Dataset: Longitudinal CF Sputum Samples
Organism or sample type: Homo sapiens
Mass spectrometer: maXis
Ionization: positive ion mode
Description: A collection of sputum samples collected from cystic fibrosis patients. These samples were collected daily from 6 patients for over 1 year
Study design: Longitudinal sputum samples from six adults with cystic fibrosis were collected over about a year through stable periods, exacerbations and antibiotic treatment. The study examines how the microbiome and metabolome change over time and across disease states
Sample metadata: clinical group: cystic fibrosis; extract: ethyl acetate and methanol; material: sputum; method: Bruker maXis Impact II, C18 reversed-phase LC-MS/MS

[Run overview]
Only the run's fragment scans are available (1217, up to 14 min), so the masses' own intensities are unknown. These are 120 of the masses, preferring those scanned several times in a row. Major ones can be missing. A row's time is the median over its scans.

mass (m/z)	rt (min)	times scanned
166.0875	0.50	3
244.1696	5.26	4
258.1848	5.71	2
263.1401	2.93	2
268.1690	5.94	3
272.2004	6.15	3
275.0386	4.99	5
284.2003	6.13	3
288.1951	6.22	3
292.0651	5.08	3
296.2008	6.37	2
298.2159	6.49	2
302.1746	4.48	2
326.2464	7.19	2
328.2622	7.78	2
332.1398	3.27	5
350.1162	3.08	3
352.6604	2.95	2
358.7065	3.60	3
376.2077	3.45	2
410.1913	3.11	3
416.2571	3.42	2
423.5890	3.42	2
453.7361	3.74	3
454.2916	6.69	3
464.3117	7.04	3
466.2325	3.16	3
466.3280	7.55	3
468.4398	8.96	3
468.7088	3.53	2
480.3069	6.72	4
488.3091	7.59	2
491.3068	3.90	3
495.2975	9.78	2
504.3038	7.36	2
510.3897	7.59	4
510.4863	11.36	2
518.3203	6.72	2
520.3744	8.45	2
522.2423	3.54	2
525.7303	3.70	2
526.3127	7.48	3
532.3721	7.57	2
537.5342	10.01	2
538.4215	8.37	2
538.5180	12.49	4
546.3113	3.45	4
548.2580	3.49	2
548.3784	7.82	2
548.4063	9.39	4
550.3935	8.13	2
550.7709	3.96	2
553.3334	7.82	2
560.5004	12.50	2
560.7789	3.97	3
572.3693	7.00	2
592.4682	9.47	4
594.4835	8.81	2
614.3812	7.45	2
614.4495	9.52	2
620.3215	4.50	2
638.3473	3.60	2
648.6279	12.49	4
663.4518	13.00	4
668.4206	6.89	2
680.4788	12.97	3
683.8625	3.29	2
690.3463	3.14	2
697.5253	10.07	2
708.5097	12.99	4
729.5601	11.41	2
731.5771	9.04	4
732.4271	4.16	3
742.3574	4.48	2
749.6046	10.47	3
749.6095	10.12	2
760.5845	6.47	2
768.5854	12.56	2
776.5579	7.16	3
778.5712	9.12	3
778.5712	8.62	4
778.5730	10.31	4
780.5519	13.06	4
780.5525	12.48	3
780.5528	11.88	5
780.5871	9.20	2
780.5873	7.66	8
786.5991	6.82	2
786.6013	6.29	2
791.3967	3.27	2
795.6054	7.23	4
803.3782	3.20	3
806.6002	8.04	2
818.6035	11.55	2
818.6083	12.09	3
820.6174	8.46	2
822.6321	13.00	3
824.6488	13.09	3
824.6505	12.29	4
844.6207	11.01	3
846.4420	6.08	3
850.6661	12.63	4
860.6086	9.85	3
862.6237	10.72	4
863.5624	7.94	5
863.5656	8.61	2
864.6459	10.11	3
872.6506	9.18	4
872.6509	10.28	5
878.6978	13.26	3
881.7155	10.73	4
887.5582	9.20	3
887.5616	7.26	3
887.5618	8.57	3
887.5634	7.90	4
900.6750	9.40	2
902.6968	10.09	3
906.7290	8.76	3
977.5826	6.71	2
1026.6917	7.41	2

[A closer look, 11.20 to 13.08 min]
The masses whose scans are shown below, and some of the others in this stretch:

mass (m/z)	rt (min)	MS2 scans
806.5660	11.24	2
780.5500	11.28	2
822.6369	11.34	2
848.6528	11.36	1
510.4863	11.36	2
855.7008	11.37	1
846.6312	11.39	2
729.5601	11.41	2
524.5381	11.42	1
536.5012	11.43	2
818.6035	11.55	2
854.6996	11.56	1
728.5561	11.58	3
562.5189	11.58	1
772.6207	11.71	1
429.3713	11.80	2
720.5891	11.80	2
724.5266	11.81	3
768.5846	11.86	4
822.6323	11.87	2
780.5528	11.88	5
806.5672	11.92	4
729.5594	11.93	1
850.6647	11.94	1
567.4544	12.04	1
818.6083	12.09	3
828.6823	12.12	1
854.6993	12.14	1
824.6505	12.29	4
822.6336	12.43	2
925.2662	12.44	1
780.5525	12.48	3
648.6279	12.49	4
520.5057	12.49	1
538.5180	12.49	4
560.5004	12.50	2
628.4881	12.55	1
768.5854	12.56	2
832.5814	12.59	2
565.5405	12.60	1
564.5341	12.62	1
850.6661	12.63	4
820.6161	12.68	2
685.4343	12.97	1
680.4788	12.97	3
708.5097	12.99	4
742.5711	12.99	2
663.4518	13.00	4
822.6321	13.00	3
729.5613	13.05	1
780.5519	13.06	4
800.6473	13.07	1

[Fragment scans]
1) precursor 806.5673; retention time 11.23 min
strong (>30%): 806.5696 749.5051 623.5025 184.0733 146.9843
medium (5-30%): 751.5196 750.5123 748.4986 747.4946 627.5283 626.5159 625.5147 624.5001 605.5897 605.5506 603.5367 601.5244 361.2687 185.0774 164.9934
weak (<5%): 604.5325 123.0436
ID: Likely formula C46H80NO8P ([M+H]+, ion C46H81NO8P+). Likely class: Glycerophospholipids.
Fragment ions: 806.5696 C46H81NO8P+ (precursor); 751.5196 C42H74NO8P+•; 605.5897 C40H77O3+; 605.5506 C39H73O4+; 604.5325 C38H70NO4+; 603.5367 C39H71O4+; 601.5244 C42H67NO+•; 146.9843 C4H4O4P+; 123.0436 C7H7O2+

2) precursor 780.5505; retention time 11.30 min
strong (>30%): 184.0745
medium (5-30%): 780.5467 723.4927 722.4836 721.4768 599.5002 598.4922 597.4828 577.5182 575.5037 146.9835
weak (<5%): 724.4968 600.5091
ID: Tentative composition C42H80NNaO8P+. Likely class: Glycerophospholipids.
Fragment ions: 780.5467 C42H80NNaO8P+ (precursor); 723.4927 C39H73NaO8P+ (C3H7N lost); 600.5091 C33H72NNaO4P+; 599.5002 C37H68NaO4+

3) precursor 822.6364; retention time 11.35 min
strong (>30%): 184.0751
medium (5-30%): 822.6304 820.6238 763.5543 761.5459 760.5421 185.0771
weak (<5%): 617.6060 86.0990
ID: Composition C48H89NO7P+; not identified further. A better scan would help confirm this.

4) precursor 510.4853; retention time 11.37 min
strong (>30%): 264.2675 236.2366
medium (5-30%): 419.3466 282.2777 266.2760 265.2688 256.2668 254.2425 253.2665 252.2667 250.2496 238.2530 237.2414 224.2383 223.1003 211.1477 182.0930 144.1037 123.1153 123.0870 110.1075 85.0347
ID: Composition C32H64NO3+; not identified further. A better scan would help confirm this.

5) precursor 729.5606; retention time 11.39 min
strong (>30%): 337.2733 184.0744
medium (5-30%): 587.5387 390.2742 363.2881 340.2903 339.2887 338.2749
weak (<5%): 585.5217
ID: Composition C41H79NO7P+; not identified further. Likely class: Glycerophospholipids. The selected precursor is its M+1 isotope peak.

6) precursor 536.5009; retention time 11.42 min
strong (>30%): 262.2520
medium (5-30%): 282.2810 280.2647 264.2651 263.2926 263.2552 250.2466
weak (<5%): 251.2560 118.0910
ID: Composition C34H66NO3+; not identified further. A better scan would help confirm this.

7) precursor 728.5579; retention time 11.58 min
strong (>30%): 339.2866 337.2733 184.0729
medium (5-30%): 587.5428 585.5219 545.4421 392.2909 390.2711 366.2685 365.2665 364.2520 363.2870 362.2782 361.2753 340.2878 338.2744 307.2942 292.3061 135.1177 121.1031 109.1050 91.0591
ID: Composition C41H79NO7P+; not identified further. A better scan would help confirm this.

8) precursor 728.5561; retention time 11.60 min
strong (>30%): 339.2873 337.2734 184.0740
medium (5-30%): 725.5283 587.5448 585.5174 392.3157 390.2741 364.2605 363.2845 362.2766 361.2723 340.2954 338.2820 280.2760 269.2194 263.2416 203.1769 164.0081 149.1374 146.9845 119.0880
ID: Tentative composition C41H79NO7P+. Likely class: Glycerophospholipids.
Fragment ions: 392.3157 C24H42NO3+; 338.2820 C17H41NO3P+; 337.2734 C21H37O3+; 146.9845 C4H4O4P+

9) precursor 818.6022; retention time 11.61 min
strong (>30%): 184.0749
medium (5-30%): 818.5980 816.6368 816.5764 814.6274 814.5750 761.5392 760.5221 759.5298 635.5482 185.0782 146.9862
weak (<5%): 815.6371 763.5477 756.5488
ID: Tentative composition C48H85NO7P+.

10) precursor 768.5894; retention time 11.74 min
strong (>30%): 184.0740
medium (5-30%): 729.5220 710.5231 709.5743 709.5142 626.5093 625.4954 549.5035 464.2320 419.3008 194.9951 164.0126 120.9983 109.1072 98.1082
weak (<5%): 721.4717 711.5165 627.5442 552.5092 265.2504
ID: Tentative composition C44H83NO7P+. Likely class: Glycerophospholipids.
Fragment ions: 625.4954 C37H70O5P+; 549.5035 C32H70O4P+

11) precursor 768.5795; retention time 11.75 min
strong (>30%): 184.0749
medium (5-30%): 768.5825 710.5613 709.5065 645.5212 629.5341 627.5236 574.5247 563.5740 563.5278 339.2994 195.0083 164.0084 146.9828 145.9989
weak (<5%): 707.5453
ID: Tentative composition C44H81NO7P+. Likely class: Glycerophospholipids. The selected precursor is its M+2 isotope peak.

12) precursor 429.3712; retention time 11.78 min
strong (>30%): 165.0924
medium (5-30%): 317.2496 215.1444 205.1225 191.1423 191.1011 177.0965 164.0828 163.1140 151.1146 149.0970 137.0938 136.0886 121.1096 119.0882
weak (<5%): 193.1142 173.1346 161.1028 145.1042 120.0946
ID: Likely formula C29H48O2 ([M+H]+, ion C29H49O2+). Likely class: Prenol lipids. A better scan would help confirm this.
Fragment ions: 317.2496 C21H33O2+; 215.1444 C15H19O+; 205.1225 C13H17O2+; 165.0924 C10H13O2+; 164.0828 C10H12O2+•; 149.0970 C10H13O+
Structure candidates for C29H48O2 [M+H]+, most likely first: Cc1c(C)c2c(c(C)c1O)CCC(C)(C=CCC(C)CCCC(C)CCCC(C)C)O2 17%; Cc1c(C)c2c(c(C)c1O)CCC(C)(CCCC(C)CCCC(C)CCC1CC1C)O2 5%; C=C(C)C(CCC(C)CCCC(C)C)CCC1(C)CCc2c(C)c(O)c(C)c(C)c2O1 4%; CCCCCCCCCCCCCC=CCC1(C)CCc2c(C)c(O)c(C)c(C)c2O1 3%; something else 71%

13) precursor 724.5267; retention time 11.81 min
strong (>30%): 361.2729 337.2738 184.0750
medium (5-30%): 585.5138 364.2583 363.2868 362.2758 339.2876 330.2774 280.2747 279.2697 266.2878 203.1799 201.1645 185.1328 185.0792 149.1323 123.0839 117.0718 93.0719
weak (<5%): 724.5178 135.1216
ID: Composition C41H75NO7P+; not identified further. A better scan would help confirm this.

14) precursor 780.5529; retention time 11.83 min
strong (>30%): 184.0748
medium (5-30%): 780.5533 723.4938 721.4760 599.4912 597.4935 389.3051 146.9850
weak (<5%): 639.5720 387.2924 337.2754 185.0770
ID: Tentative composition C42H80NNaO8P+. Likely class: Glycerophospholipids.
Fragment ions: 780.5533 C42H80NNaO8P+ (precursor); 723.4938 C39H73NaO8P+ (C3H7N lost); 639.5720 C41H76NaO3+; 337.2754 C21H37O3+; 146.9850 C4H4O4P+

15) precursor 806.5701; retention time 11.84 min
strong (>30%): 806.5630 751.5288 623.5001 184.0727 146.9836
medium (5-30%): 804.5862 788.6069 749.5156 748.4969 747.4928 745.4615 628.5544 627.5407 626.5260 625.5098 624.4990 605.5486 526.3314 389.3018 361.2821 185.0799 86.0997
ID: Likely formula C46H80NO8P ([M+H]+, ion C46H81NO8P+). A better scan would help confirm this.
Fragment ions: 806.5630 C46H81NO8P+ (precursor); 751.5288 C43H76O8P+ (C3H5N lost); 749.5156 C43H74O8P+ (C3H7N lost); 627.5407 C44H69NO+•; 625.5098 C40H67NO4+•; 526.3314 C28H49NO6P+

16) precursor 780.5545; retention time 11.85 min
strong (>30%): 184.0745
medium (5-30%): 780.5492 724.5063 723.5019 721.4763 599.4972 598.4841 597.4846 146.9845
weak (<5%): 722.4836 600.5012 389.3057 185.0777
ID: Likely formula C44H78NO8P ([M+H]+, ion C44H79NO8P+). Likely class: Glycerophospholipids. A better scan would help confirm this.
Fragment ions: 780.5492 C44H79NO8P+ (precursor); 597.4846 C32H70O7P+; 389.3057 C25H41O3+; 146.9845 C4H4O4P+

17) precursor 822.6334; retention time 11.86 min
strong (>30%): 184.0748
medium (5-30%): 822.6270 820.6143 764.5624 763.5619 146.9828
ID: Likely formula C48H88NO7P ([M+H]+, ion C48H89NO7P+). Likely class: Glycerophospholipids. A better scan would help confirm this.
Fragment ions: 764.5624 C44H79NO7P+ (C4H10 lost)

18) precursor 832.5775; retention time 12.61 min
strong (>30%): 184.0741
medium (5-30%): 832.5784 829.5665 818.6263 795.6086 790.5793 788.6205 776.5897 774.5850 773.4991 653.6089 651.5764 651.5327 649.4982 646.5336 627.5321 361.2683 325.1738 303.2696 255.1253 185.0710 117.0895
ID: Tentative composition C46H84NNaO8P+. Likely class: Glycerophospholipids. A better scan would help confirm this.
Fragment ions: 832.5784 C46H84NNaO8P+ (precursor); 790.5793 C46H81NO7P+; 653.6089 C41H81O5+; 627.5321 C39H72NaO4+; 303.2696 C21H35O+

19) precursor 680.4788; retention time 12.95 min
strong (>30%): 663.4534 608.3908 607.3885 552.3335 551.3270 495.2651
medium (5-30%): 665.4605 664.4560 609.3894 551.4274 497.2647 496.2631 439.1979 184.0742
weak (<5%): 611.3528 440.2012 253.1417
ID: Tentative composition C42H67NO4P+. A better scan would help confirm this.

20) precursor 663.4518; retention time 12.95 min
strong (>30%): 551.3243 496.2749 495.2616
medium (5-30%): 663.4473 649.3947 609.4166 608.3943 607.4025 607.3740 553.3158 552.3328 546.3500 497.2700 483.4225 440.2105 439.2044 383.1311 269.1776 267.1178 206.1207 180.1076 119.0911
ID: Composition C42H64O4P+; not identified further. A better scan would help confirm this.

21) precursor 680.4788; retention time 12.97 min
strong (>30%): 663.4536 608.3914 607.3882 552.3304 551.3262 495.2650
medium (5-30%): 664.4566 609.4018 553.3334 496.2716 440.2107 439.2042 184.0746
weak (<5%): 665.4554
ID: Tentative composition C42H67NO4P+.

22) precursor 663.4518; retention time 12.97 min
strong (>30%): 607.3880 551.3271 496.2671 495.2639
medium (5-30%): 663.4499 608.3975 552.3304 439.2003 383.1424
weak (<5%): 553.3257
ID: Composition C42H64O4P+; not identified further. A better scan would help confirm this.

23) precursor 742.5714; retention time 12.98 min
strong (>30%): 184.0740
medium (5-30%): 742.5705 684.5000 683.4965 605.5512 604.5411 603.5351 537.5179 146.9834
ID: Likely the lipid PC O-34:3 (C42H80NO7P, [M+H]+).
Fragment ions: 742.5705 C42H81NO7P+ (precursor); 605.5512 C39H73O4+; 603.5351 C39H71O4+

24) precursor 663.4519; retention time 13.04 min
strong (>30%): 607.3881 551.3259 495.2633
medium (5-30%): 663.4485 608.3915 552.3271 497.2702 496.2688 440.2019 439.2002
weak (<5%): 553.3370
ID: Composition C42H64O4P+; not identified further. A better scan would help confirm this.

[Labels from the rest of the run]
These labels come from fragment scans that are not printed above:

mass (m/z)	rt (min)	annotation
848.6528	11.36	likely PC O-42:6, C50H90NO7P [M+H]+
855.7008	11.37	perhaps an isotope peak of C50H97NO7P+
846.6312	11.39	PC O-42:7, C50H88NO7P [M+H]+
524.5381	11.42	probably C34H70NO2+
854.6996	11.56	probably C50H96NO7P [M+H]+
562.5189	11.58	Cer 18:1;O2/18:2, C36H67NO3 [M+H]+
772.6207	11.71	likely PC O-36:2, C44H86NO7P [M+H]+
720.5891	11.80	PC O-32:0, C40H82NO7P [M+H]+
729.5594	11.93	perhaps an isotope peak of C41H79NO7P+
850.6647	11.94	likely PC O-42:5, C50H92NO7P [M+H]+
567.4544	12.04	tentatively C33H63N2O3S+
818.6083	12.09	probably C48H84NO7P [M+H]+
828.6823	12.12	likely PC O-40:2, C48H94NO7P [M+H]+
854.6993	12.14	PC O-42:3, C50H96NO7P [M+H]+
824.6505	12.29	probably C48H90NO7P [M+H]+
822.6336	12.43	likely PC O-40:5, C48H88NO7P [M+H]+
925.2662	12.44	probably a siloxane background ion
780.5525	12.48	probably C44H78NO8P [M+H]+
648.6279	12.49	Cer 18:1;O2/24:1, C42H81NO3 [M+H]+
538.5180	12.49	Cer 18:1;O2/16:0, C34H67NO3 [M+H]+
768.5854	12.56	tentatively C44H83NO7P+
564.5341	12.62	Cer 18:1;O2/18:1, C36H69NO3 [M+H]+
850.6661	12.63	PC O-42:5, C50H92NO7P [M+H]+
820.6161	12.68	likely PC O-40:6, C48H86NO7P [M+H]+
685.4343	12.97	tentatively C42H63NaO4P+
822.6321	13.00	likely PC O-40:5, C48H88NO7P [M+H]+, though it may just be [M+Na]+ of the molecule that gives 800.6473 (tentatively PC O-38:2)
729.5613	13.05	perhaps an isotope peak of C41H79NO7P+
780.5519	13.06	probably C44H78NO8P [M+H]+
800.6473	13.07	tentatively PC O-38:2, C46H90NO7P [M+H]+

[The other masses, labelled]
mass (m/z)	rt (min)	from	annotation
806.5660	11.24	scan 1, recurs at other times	probably C46H80NO8P [M+H]+ (perhaps background, or a peak's tail)
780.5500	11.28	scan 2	tentatively C42H80NNaO8P+
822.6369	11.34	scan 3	probably C48H89NO7P+
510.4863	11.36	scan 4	probably C32H64NO3+
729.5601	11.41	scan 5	perhaps an isotope peak of C41H79NO7P+
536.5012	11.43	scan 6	probably C34H66NO3+
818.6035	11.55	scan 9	tentatively C48H85NO7P+
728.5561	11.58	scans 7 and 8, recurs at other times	probably C41H79NO7P+ (perhaps background, or a peak's tail)
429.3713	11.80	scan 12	probably C29H48O2 [M+H]+
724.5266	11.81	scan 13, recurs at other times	probably C41H75NO7P+ (perhaps background, or a peak's tail)
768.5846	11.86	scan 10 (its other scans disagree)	tentatively C44H83NO7P+
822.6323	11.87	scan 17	probably C48H88NO7P [M+H]+
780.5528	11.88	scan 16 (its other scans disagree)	probably C44H78NO8P [M+H]+
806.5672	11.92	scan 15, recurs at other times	probably C46H80NO8P [M+H]+ (perhaps background, or a peak's tail)
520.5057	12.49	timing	probably [M+H-H2O]+ of the molecule that gives 538.5180 (Cer 18:1;O2/16:0)
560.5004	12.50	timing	probably [M+Na]+ of the molecule that gives 538.5180 (Cer 18:1;O2/16:0)
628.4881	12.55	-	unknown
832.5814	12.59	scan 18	tentatively C46H84NNaO8P+
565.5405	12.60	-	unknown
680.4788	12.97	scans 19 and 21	tentatively C42H67NO4P+
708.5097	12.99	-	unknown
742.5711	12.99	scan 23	likely PC O-34:3, C42H80NO7P [M+H]+
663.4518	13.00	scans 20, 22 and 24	probably C42H64O4P+

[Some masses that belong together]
- At 12.49 min, 3 masses probably come from one molecule, Cer 18:1;O2/16:0 (C34H67NO3): 538.5180 [M+H]+, 560.5004 [M+Na]+ and 520.5057 [M+H-H2O]+.